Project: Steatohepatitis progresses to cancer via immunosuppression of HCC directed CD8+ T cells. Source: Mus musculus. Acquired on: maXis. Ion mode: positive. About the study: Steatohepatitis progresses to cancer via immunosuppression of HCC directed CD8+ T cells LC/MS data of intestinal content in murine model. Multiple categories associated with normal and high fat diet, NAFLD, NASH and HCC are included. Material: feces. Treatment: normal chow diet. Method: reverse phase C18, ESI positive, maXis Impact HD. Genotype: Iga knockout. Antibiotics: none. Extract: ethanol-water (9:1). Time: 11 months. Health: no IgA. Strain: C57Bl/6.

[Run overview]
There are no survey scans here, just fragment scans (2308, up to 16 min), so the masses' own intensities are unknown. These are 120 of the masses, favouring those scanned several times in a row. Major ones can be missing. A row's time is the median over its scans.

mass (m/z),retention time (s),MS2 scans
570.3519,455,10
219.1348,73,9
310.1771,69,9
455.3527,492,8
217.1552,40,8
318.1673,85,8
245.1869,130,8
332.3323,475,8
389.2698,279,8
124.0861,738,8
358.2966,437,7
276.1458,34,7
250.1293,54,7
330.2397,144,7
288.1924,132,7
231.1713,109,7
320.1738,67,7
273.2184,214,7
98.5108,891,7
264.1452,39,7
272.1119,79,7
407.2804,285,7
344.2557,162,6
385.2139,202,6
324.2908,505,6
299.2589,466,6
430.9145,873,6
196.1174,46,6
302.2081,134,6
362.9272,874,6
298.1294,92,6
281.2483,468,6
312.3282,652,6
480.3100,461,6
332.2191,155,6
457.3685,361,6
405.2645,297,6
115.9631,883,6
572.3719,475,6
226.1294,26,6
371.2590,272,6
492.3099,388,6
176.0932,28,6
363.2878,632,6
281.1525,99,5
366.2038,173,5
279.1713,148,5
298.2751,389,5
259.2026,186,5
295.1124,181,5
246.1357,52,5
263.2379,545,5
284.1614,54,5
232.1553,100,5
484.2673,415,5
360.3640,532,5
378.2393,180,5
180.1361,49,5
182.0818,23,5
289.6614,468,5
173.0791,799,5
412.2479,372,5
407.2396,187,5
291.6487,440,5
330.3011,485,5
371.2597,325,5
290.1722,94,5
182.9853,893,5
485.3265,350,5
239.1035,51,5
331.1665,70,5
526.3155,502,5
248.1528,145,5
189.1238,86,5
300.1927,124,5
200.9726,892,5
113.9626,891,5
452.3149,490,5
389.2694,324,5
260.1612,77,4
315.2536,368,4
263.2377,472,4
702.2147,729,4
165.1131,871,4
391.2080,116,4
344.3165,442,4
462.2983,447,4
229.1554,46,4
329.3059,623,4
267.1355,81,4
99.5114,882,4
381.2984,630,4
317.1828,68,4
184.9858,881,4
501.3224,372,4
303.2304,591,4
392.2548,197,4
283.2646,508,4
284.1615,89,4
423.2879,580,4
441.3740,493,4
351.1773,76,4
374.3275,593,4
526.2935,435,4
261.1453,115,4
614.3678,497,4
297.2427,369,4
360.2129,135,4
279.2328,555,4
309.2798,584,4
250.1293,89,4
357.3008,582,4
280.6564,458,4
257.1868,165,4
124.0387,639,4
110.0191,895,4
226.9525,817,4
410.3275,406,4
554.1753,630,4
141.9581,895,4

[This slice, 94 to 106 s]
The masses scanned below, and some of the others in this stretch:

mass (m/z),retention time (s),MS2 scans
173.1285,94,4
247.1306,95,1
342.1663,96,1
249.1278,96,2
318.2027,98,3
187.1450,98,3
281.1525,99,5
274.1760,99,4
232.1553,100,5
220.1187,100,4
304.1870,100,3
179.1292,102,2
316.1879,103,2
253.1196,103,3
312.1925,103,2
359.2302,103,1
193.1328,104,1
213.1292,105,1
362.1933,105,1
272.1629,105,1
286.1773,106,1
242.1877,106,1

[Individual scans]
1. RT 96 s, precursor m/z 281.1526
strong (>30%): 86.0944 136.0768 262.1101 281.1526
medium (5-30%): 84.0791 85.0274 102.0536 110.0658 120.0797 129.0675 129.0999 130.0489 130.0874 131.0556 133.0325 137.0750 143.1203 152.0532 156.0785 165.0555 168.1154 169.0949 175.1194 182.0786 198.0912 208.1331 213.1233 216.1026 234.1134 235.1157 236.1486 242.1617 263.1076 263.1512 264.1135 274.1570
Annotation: Low-mass fragments fit 85.0274 C4H5O2+. Formula: undetermined. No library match.

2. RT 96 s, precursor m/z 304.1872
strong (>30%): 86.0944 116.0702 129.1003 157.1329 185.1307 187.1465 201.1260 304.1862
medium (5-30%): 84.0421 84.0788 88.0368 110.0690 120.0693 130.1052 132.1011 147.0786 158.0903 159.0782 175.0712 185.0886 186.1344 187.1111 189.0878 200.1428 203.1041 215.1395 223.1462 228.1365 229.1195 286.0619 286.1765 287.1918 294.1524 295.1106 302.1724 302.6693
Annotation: Tentative composition C13H26N3O5+. This scan alone may not settle the call.

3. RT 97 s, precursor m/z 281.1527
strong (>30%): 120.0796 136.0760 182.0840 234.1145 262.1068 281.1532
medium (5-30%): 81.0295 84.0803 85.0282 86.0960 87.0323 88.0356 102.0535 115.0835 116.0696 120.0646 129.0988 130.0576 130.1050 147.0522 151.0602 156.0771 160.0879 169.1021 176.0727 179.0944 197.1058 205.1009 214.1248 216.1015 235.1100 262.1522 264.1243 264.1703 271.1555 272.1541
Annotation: Losses from the precursor: NH3 to 264.1243, C2H6O to 235.1100. Low-mass fragments fit 120.0646 C4H10NO3+, 116.0696 C5H10NO2+, 86.0960 C5H12N+, 85.0282 C4H5O2+, 84.0803 C5H10N+. Commonly read as 86.0960 (leucine or isoleucine immonium), 84.0803 (lysine or pipecolate immonium), though other structures fit. Formula: undetermined. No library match.

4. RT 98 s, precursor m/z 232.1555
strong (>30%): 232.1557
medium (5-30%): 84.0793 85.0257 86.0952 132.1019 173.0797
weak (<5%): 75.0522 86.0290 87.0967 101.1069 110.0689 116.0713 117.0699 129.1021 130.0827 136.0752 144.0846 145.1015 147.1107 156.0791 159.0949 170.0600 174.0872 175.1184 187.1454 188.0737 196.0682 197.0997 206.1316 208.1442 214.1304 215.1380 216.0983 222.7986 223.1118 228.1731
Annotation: Low-mass fragments fit 132.1019 C6H14NO2+, 116.0713 C5H10NO2+, 101.1069 C5H13N2+. Formula: undetermined. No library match.

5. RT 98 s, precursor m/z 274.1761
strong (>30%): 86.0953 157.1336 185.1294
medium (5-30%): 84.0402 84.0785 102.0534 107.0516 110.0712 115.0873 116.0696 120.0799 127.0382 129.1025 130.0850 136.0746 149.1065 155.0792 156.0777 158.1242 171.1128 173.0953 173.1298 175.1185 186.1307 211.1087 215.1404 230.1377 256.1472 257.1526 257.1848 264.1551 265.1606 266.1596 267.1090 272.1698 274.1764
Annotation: C12H24N3O4+; most likely C12H23N3O4 as [M+H]+. No structure assigned. (p = 0.85).
Peaks:
  86.0953 = C5H12N+
  110.0712 = C5H8N3+
  115.0873 = C5H11N2O+
  116.0696 = C5H10NO2+
  120.0799 = C8H10N+
  127.0382 = C6H7O3+
  129.1025 = C6H13N2O+
  136.0746 = C8H10NO+
  149.1065 = C9H13N2+
  157.1336 = C8H17N2O+
  171.1128 = C8H15N2O2+
  211.1087 = C10H15N2O3+
  230.1377 = C11H20NO4+
  274.1764 = precursor

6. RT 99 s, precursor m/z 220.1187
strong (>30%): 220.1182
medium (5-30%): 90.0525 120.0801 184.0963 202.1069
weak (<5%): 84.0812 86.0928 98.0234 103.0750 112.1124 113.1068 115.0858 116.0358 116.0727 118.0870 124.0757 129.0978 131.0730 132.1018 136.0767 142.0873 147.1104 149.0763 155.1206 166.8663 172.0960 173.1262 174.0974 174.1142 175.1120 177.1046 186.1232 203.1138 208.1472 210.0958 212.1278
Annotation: [M+H]+ of C9H17NO5, probably pantothenic acid, CC(C)(CO)C(O)C(=O)NCCC(=O)O. (p = 0.88). Likely class: Organooxygen compounds.
Peaks:
  84.0812 = C5H10N+
  98.0234 = C4H4NO2+
  103.0750 = C5H11O2+ from *C(O)C(C)(C)CO
  112.1124 = C7H14N+
  118.0870 = C5H12NO2+
  120.0801 = C8H10N+
  124.0757 = C7H10NO+
  132.1018 = C6H14NO2+
  172.0960 = C8H14NO3+
  184.0963 = C9H14NO3+
  202.1069 = C9H16NO4+
  220.1182 = precursor
Candidates for C9H17NO5 [M+H]+, with the chance of each:
  pantothenic acid, CC(C)(CO)C(O)C(=O)NCCC(=O)O, p=88%
  not listed, p=12%

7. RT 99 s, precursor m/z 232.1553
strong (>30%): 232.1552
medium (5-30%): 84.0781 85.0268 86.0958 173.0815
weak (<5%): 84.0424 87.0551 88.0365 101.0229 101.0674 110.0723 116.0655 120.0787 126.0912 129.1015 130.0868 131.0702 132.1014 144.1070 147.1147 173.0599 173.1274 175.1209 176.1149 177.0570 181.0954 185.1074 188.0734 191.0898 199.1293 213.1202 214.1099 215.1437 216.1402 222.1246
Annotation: Composition C11H22NO4+; not identified further.

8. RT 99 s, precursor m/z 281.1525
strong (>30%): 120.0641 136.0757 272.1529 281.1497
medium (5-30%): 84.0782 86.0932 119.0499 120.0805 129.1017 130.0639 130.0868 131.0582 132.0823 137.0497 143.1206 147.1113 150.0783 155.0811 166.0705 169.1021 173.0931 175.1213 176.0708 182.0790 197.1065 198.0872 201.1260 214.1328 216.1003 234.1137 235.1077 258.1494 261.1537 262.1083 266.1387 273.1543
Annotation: Low-mass fragments fit 130.0868 C6H12NO2+, 120.0805 C8H10N+. Commonly read as 120.0805 (phenylalanine immonium), though other structures fit. Formula: undetermined. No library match.

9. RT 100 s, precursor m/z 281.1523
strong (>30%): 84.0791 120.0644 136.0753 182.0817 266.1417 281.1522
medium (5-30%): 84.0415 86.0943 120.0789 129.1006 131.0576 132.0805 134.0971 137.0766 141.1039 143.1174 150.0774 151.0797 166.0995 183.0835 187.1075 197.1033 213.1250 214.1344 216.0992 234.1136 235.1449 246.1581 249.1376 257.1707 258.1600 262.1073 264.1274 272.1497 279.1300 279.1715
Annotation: Losses from the precursor: CH2O2 to 235.1449. Low-mass fragments fit 134.0971 C9H12N+, 132.0805 C9H10N+, 120.0644 C4H10NO3+. Formula: undetermined. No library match.

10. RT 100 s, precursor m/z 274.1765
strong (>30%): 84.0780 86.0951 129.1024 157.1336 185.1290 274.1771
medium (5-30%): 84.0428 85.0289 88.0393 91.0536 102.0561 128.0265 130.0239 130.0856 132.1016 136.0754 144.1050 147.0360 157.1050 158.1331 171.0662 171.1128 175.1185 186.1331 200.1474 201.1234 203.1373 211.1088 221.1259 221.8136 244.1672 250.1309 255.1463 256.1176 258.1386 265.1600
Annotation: C12H24N3O4+; most likely C12H23N3O4 as [M+H]+. No structure assigned. (p = 0.85).
Peaks:
  85.0289 = C4H5O2+
  88.0393 = C3H6NO2+
  91.0536 = C7H7+
  129.1024 = C6H13N2O+
  130.0239 = C3H4N3O3+
  130.0856 = C6H12NO2+
  132.1016 = C6H14NO2+
  136.0754 = C8H10NO+
  157.1336 = C8H17N2O+
  171.1128 = C8H15N2O2+
  185.1290 = C9H17N2O2+
  201.1234 = C9H17N2O3+
  274.1771 = precursor

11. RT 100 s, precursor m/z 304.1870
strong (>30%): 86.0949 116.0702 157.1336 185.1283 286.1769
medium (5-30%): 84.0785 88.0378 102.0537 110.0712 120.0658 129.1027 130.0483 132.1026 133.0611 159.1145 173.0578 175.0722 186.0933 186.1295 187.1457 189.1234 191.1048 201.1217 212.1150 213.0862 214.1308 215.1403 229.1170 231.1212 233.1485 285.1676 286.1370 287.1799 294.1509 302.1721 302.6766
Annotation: Tentative composition C13H26N3O5+. (p = 0.59).
Peaks:
  110.0712 = C5H8N3+
  116.0702 = C5H10NO2+
  120.0658 = C4H10NO3+
  129.1027 = C6H13N2O+
  132.1026 = C6H14NO2+
  133.0611 = C4H9N2O3+
  157.1336 = C8H17N2O+
  175.0722 = C6H11N2O4+
  185.1283 = C9H17N2O2+
  189.1234 = C8H17N2O3+
  191.1048 = C10H13N3O+•
  215.1403 = C13H17N3+•
  229.1170 = C10H17N2O4+
  233.1485 = C10H21N2O4+
  285.1676 = C13H23N3O4+•
  286.1769 = C13H24N3O4+
Candidates for C13H25N3O5 [M+H]+, with the chance of each:
  Ala-Leu-Thr, CC(C)CC(NC(=O)C(C)N)C(=O)NC(C(=O)O)C(C)O, p=14%
  not listed, p=86%

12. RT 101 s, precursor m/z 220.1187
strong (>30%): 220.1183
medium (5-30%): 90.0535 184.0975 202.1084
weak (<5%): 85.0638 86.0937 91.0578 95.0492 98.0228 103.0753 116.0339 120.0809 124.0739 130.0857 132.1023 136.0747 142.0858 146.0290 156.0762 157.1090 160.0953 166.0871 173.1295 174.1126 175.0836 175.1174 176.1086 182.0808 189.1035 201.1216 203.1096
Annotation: Composition C9H18NO5+; not identified further. This scan alone may not settle the call.

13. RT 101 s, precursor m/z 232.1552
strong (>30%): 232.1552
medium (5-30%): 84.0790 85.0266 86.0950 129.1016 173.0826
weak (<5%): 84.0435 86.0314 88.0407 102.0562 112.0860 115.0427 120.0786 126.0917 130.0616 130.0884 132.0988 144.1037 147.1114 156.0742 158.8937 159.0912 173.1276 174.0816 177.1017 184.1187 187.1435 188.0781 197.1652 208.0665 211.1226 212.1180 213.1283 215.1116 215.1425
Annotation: Composition C11H22NO4+; not identified further. This scan alone may not settle the call.

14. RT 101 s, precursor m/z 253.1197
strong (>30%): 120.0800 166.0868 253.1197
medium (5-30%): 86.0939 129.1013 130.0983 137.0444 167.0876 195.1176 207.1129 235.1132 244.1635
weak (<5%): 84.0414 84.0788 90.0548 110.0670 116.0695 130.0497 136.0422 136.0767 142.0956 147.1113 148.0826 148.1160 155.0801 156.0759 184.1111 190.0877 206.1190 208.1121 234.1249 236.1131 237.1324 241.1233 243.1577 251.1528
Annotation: C12H17N2O4+; most likely C12H16N2O4 as [M+H]+. No structure assigned. This scan alone may not settle the call. (p = 0.91).
Peaks:
  90.0548 = C3H8NO2+
  116.0695 = C5H10NO2+
  120.0800 = C8H10N+
  129.1013 = C6H13N2O+
  130.0497 = C5H8NO3+
  166.0868 = C9H12NO2+
  207.1129 = C11H15N2O2+
  253.1197 = precursor
Candidates for C12H16N2O4 [M+H]+, with the chance of each:
  Ser-phe, NC(CO)C(=O)NC(Cc1ccccc1)C(=O)O, p=19%
  not listed, p=81%

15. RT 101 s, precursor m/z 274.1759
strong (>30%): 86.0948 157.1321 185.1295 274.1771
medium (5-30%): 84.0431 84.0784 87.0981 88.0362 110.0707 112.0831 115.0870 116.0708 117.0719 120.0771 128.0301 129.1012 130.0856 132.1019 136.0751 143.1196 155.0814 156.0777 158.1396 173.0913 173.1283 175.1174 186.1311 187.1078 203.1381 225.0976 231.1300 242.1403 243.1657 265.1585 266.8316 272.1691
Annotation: C12H24N3O4+; most likely C12H23N3O4 as [M+H]+. No structure assigned.

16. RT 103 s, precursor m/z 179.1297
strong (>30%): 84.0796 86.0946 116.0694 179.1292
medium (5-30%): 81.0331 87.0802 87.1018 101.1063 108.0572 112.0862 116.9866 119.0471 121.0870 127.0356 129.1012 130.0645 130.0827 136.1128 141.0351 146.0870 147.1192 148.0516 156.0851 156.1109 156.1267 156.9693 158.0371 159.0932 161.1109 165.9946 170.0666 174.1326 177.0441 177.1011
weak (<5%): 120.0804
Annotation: Low-mass fragments fit 136.1128 C9H14N+, 112.0862 C5H10N3+, 101.1063 C5H13N2+. Formula: undetermined. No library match.

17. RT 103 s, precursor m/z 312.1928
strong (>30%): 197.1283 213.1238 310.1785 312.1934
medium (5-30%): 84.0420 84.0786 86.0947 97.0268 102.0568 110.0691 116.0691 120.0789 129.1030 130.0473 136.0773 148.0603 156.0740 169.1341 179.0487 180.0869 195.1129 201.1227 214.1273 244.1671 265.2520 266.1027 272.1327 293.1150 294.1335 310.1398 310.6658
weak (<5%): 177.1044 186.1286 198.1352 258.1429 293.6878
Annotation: [M+H]+ of C15H25N3O4; probably Val-pro-pro, CC(C)C(N)C(=O)N1CCCC1C(=O)N1CCCC1C(=O)O or a near isomer. (p = 0.84).
Peaks:
  129.1030 = C6H13N2O+
  148.0603 = C5H10NO4+
  169.1341 = C9H17N2O+
  195.1129 = C10H15N2O2+
  197.1283 = C10H17N2O2+
  201.1227 = C9H17N2O3+
  213.1238 = C10H17N2O3+
  312.1934 = precursor
Candidates for C15H25N3O4 [M+H]+, with the chance of each:
  Val-pro-pro, CC(C)C(N)C(=O)N1CCCC1C(=O)N1CCCC1C(=O)O, p=44%
  not listed, p=56%

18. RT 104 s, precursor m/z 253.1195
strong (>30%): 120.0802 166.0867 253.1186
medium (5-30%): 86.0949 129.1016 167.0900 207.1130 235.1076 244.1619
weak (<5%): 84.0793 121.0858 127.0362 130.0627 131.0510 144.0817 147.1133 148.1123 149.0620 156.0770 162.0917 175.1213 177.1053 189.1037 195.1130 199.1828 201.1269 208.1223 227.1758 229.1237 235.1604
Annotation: Tentative: Ser-phe (C12H16N2O4, [M+H]+), OC(=O)C(Cc1ccccc1)NC(=O)C(N)CO, or a close isomer. (Organic acids and derivatives / Carboxylic acids and derivatives).
Peaks:
  120.0802 = C8H10N+
  129.1016 = C6H13N2O+
  162.0917 = C10H12NO+
  166.0867 = C9H12NO2+
  195.1130 = C10H15N2O2+
  207.1130 = C11H15N2O2+
  235.1076 = C12H15N2O3+
  253.1186 = precursor

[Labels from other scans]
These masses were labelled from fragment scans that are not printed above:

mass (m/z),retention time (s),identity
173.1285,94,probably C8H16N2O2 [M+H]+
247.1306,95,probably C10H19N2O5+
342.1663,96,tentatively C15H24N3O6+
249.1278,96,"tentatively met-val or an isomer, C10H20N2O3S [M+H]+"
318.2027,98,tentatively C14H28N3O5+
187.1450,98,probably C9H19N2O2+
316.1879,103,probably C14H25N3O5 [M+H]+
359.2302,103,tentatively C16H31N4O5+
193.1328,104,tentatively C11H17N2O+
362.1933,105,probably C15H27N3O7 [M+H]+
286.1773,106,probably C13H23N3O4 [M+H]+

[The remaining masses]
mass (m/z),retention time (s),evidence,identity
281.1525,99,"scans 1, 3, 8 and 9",unknown
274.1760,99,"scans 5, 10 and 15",probably C12H23N3O4 [M+H]+
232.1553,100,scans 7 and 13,probably C11H22NO4+
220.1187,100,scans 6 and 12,"likely pantothenic acid, C9H17NO5 [M+H]+"
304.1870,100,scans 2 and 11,tentatively C13H26N3O5+
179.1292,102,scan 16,unknown
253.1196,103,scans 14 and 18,"tentatively Ser-phe or an isomer, C12H16N2O4 [M+H]+"
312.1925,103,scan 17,"likely Val-pro-pro or an isomer, C15H25N3O4 [M+H]+"
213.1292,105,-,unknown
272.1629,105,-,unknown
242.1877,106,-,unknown